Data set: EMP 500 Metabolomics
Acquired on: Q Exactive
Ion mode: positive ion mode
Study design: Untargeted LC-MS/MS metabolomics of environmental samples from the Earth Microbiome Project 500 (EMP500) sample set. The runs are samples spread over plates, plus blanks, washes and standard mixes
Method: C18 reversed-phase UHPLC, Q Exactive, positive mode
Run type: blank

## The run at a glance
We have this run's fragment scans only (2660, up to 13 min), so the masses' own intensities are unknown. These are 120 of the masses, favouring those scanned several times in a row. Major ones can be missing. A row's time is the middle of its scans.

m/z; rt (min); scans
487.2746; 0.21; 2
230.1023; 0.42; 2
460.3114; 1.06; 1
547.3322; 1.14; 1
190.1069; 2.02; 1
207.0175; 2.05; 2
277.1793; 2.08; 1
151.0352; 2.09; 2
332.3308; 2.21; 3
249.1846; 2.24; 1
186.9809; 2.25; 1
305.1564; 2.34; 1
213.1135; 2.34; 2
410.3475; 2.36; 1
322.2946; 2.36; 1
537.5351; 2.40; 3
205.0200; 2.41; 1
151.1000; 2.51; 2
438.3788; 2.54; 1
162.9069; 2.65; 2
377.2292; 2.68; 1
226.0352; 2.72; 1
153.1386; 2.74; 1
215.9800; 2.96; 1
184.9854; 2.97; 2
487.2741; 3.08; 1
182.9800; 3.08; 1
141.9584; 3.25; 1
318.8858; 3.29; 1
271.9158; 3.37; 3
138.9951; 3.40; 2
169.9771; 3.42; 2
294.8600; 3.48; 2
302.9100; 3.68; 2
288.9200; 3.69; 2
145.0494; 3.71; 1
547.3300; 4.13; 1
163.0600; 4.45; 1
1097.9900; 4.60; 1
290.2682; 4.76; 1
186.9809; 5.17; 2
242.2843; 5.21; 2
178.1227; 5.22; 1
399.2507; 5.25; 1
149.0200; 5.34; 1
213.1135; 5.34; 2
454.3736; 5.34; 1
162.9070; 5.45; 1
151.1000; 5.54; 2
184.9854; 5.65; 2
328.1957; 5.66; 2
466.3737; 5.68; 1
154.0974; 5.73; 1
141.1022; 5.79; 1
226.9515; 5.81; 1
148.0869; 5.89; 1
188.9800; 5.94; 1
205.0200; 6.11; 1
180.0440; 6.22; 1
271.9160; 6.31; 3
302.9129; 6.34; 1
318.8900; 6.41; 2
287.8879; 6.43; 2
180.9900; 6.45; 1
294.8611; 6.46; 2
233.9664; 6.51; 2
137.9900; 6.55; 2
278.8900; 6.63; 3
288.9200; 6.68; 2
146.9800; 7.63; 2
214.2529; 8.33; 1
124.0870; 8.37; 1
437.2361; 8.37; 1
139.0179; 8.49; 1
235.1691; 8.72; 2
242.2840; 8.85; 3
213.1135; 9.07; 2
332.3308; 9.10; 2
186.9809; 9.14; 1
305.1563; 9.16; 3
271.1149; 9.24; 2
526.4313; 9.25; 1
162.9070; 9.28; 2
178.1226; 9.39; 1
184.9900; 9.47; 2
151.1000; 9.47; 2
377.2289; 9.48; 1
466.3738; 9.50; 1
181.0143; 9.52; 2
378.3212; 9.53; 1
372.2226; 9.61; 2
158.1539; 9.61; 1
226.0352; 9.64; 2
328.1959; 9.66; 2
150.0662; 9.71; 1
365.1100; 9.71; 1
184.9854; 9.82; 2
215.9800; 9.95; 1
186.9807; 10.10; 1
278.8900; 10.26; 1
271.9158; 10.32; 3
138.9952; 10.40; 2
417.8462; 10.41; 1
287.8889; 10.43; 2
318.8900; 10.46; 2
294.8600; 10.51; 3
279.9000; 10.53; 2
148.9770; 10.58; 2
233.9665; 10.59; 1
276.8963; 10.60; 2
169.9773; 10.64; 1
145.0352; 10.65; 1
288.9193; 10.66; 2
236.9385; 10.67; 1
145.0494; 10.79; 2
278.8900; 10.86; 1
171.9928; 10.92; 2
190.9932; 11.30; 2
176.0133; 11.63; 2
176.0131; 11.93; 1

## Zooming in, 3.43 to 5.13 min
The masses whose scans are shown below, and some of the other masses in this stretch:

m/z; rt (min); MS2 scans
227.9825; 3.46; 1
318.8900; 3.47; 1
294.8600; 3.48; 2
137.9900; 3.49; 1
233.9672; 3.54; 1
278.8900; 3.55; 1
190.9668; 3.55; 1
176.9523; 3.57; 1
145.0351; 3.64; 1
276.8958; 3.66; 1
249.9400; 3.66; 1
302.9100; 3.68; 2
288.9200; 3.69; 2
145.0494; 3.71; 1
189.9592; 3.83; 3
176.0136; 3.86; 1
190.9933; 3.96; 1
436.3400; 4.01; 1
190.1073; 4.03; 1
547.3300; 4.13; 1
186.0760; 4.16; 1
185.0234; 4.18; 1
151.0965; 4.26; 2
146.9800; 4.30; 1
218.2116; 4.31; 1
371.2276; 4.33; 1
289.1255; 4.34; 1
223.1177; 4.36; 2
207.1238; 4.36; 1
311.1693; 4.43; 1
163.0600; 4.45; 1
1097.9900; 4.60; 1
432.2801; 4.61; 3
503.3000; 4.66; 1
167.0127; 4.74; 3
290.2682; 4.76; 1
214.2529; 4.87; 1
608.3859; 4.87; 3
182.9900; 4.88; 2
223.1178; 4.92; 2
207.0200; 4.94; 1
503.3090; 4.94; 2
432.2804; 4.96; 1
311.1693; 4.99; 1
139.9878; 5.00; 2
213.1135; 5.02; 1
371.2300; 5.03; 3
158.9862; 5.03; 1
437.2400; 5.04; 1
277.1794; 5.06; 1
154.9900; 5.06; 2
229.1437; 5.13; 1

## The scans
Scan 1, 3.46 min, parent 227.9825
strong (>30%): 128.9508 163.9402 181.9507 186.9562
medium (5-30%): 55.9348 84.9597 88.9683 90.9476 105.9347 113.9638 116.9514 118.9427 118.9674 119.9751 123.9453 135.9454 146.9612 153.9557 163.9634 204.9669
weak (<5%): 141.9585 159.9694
Reads as inorganic or metal-containing ion. Confidence 0.80.

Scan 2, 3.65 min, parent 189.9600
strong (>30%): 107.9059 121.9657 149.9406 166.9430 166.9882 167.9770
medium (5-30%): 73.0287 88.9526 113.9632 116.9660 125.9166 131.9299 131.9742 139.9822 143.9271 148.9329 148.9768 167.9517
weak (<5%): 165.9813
Reads as inorganic or metal-containing ion. Confidence 0.80.

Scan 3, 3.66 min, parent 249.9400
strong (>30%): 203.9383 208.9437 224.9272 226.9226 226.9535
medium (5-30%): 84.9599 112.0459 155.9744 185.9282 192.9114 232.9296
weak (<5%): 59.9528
Reads as inorganic or metal-containing ion. Confidence 0.80.

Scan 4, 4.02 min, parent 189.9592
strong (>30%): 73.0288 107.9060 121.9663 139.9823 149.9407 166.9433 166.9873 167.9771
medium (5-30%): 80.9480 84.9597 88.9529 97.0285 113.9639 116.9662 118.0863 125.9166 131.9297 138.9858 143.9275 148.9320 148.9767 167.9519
Reads as inorganic or metal-containing ion. Confidence 0.80.

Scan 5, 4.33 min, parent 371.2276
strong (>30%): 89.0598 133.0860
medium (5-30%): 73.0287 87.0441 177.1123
[M+H]+ of C16H34O9; best candidate, uncertain: Octaethylene glycol, OCCOCCOCCOCCOCCOCCOCCOCCO. Confidence 0.66.
Structure candidates for C16H34O9 [M+H]+, most likely first:
  Octaethylene glycol, OCCOCCOCCOCCOCCOCCOCCOCCO (0.66)
  other (0.34)

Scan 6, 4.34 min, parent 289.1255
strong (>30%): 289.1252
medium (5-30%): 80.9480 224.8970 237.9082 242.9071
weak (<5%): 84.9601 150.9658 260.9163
Ion formula C11H22NaO7+; adduct and structure open. This ion alone may not settle the call.

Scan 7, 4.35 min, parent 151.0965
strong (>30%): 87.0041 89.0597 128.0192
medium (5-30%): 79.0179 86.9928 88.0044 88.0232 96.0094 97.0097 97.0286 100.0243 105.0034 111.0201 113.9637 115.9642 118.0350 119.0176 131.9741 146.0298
[M+H]+ of C6H14O4; a weak lead is Triethylene glycol, OCCOCCOCCO or something close to it. Much of the strong signal is not assigned to this ion.

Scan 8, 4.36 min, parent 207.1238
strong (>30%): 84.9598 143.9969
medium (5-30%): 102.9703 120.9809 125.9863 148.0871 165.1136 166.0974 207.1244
Precursor loses C2H2O to 165.1136. Best ion formula, uncertain: C10H15N4O+. This spectrum alone may not be enough to confirm it. Much of the strong signal is not assigned to this ion.

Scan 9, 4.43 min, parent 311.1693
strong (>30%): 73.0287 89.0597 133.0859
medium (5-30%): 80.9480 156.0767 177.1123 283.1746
[M+H]+ of C13H26O8, probably O=COCCOCCOCCOCCOCCOCCO. Confidence 0.71. Likely class: Carboxylic acids and derivatives.
Structure candidates for C13H26O8 [M+H]+, most likely first:
  O=COCCOCCOCCOCCOCCOCCO (0.71)
  O=C(O)CCOCCOCCOCCOCCOCCO (0.03)
  other (0.26)

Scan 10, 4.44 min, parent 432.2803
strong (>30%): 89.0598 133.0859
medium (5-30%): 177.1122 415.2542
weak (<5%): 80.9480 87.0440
Precursor loses NH3 to 415.2542. [M+NH4]+ of C18H38O10, probably Nonaethylene glycol, OCCOCCOCCOCCOCCOCCOCCOCCOCCO. Confidence 0.88. Likely class: Organooxygen compounds.
Structure candidates for C18H38O10 [M+NH4]+, most likely first:
  Nonaethylene glycol, OCCOCCOCCOCCOCCOCCOCCOCCOCCO (0.88)
  other (0.12)

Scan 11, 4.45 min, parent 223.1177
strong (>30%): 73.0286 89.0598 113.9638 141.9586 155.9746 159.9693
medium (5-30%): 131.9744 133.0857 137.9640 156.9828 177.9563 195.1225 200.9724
Precursor loses CO to 195.1225. [M+H]+ of C9H18O6, probably 2-[2-[2-(2-hydroxyethoxy)ethoxy]ethoxy]ethyl formate, O=COCCOCCOCCOCCO. Much of the strong signal is not assigned to this ion.

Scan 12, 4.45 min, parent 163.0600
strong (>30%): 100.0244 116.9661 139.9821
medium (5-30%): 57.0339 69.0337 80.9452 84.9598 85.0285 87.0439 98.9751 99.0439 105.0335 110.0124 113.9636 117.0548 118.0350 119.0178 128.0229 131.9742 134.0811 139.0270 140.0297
Precursor loses CH2O2 to 117.0548, CH2O2 + H2O to 99.0439. Best ion formula, uncertain: C6H11O5+. Much of the strong signal is not assigned to this ion.

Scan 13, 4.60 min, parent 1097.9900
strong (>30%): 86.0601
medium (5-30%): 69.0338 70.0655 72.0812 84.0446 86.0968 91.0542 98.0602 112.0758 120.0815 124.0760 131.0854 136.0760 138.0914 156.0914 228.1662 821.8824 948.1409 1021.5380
By mass alone: 91.0542 C7H7+, 86.0968 C5H12N+, 86.0601 C4H8NO+, 84.0446 C4H6NO+, 70.0655 C4H8N+.

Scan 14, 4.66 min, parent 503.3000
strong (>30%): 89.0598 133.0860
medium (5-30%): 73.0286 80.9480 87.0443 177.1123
By mass alone: 89.0598 C4H9O2+, 87.0443 C4H7O2+, 73.0286 C3H5O2+. Candidate ion formulas, none certain: C29H43O7+, score 0.50.

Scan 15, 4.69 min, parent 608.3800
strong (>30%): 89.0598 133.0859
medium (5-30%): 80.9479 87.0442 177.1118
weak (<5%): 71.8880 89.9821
Likely HO-PEG13-OH, OCCOCCOCCOCCOCCOCCOCCOCCOCCOCCOCCOCCOCCO or a close isomer (C26H54O14, [M+NH4]+). Confidence 0.84. Likely class: Organooxygen compounds.
Structure candidates for C26H54O14 [M+NH4]+, most likely first:
  HO-PEG13-OH, OCCOCCOCCOCCOCCOCCOCCOCCOCCOCCOCCOCCOCCO (0.39)
  other (0.61)

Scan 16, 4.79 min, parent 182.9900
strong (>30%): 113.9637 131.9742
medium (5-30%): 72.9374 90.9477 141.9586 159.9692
Reads as inorganic or metal-containing ion. Confidence 0.80.

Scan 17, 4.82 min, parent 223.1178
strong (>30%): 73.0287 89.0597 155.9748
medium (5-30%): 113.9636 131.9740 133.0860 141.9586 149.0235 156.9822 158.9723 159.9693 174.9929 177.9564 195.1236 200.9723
Precursor loses CO to 195.1236. [M+H]+ of C9H18O6, probably 2-[2-[2-(2-hydroxyethoxy)ethoxy]ethoxy]ethyl formate, O=COCCOCCOCCOCCO. Much of the strong signal is not assigned to this ion.

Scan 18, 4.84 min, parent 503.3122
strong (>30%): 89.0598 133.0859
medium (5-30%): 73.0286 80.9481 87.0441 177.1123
By mass alone: 89.0598 C4H9O2+, 87.0441 C4H7O2+, 73.0286 C3H5O2+. Candidate ion formulas, none certain: C26H48O7P+, score 0.35.

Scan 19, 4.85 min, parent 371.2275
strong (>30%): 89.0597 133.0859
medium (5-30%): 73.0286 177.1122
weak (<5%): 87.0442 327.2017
[M+H]+ of C16H34O9; best candidate, uncertain: Octaethylene glycol, OCCOCCOCCOCCOCCOCCOCCOCCO. Confidence 0.66.
Structure candidates for C16H34O9 [M+H]+, most likely first:
  Octaethylene glycol, OCCOCCOCCOCCOCCOCCOCCOCCO (0.66)
  other (0.34)

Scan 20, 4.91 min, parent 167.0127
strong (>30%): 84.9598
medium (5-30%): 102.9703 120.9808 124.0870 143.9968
Probably not a sample metabolite as such: calcium adduct ion, CaC5H7N2O2+. Confidence 0.89.

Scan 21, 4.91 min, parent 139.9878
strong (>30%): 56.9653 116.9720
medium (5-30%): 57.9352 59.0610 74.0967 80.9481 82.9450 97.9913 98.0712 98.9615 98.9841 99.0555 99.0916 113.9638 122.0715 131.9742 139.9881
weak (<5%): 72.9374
Reads as inorganic or metal-containing ion. Confidence 0.80.

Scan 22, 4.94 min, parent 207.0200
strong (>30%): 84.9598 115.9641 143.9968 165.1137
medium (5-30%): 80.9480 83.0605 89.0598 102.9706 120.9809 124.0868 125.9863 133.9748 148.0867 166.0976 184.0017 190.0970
Probably not a sample metabolite as such: calcium adduct ion, CaC8H9NO3+. Confidence 0.66.

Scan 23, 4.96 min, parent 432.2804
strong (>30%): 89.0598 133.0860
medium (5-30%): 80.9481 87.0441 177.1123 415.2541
Precursor loses NH3 to 415.2541. [M+NH4]+ of C18H38O10, probably Nonaethylene glycol, OCCOCCOCCOCCOCCOCCOCCOCCOCCO. Confidence 0.88. Likely class: Organooxygen compounds.
Structure candidates for C18H38O10 [M+NH4]+, most likely first:
  Nonaethylene glycol, OCCOCCOCCOCCOCCOCCOCCOCCOCCO (0.88)
  other (0.12)

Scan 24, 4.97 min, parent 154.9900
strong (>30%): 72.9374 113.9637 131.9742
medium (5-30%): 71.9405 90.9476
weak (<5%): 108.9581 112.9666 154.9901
Reads as inorganic or metal-containing ion. Confidence 0.80.

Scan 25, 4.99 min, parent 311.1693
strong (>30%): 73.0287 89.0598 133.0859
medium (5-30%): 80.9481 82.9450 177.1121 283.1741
[M+H]+ of C13H26O8, probably O=COCCOCCOCCOCCOCCOCCO. Confidence 0.71. Likely class: Carboxylic acids and derivatives.
Structure candidates for C13H26O8 [M+H]+, most likely first:
  O=COCCOCCOCCOCCOCCOCCO (0.71)
  O=C(O)CCOCCOCCOCCOCCOCCO (0.03)
  other (0.26)

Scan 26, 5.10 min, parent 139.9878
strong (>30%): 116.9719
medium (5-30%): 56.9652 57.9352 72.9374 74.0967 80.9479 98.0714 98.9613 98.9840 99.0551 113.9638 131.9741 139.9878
Reads as inorganic or metal-containing ion. Confidence 0.80.

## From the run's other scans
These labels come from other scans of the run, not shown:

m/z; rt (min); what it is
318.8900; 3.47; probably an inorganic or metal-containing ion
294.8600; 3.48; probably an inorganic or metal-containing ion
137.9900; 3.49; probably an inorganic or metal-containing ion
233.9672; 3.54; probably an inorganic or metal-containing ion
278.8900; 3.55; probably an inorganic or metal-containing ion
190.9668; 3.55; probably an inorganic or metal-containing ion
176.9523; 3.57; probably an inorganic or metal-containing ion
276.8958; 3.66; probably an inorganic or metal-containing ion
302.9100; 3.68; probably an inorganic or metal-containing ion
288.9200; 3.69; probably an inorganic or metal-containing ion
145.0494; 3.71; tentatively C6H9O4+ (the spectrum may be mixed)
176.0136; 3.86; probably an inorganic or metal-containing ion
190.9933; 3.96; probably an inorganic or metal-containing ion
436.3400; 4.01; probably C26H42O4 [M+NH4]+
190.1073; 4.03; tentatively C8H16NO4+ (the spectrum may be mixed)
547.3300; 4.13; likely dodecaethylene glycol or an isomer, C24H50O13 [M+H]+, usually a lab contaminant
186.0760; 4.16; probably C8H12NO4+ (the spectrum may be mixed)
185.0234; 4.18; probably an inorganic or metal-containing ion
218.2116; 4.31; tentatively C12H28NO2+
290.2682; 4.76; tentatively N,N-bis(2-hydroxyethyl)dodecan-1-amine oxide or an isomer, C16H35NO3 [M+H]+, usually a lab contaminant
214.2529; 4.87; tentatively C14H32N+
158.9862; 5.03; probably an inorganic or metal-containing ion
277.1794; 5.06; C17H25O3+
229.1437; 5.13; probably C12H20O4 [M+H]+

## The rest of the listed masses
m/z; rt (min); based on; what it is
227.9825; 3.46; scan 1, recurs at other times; probably an inorganic or metal-containing ion (perhaps background, or a peak's tail)
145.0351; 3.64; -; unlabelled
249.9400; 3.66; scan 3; probably an inorganic or metal-containing ion
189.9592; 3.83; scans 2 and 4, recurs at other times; probably an inorganic or metal-containing ion (perhaps background, or a peak's tail)
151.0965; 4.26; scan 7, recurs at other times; tentatively Triethylene glycol or an isomer, C6H14O4 [M+H]+ (the spectrum may be mixed), usually a lab contaminant (perhaps background, or a peak's tail)
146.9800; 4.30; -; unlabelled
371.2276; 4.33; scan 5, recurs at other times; tentatively Octaethylene glycol, C16H34O9 [M+H]+, usually a lab contaminant (perhaps background, or a peak's tail)
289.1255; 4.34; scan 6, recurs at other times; probably C11H22NaO7+ (perhaps background, or a peak's tail)
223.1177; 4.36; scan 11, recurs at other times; likely 2-[2-[2-(2-hydroxyethoxy)ethoxy]ethoxy]ethyl formate, C9H18O6 [M+H]+ (the spectrum may be mixed), usually a lab contaminant (perhaps background, or a peak's tail)
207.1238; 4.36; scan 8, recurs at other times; tentatively C10H15N4O+ (the spectrum may be mixed) (perhaps background, or a peak's tail)
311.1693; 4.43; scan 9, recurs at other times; likely O=COCCOCCOCCOCCOCCOCCO, C13H26O8 [M+H]+, usually a lab contaminant (perhaps background, or a peak's tail)
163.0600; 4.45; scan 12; tentatively C6H11O5+ (the spectrum may be mixed)
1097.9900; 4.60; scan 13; unlabelled
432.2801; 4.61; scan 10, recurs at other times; likely Nonaethylene glycol, C18H38O10 [M+NH4]+, usually a lab contaminant (perhaps background, or a peak's tail)
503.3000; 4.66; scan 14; unlabelled
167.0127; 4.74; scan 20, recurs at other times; probably a calcium adduct ion (perhaps background, or a peak's tail)
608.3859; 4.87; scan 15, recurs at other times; likely HO-PEG13-OH or an isomer, C26H54O14 [M+NH4]+, usually a lab contaminant (perhaps background, or a peak's tail)
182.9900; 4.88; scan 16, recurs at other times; probably an inorganic or metal-containing ion (perhaps background, or a peak's tail)
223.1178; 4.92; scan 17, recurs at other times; likely 2-[2-[2-(2-hydroxyethoxy)ethoxy]ethoxy]ethyl formate, C9H18O6 [M+H]+ (the spectrum may be mixed), usually a lab contaminant (perhaps background, or a peak's tail)
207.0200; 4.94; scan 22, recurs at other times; probably a calcium adduct ion (perhaps background, or a peak's tail)
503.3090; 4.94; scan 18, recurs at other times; unlabelled (perhaps background, or a peak's tail)
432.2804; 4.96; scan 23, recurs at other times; likely Nonaethylene glycol, C18H38O10 [M+NH4]+, usually a lab contaminant (perhaps background, or a peak's tail)
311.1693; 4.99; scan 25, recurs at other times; likely O=COCCOCCOCCOCCOCCOCCO, C13H26O8 [M+H]+, usually a lab contaminant (perhaps background, or a peak's tail)
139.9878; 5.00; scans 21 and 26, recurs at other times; probably an inorganic or metal-containing ion (perhaps background, or a peak's tail)
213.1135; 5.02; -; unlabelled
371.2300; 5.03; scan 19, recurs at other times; tentatively Octaethylene glycol, C16H34O9 [M+H]+, usually a lab contaminant (perhaps background, or a peak's tail)
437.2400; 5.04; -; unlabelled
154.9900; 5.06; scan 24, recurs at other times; probably an inorganic or metal-containing ion (perhaps background, or a peak's tail)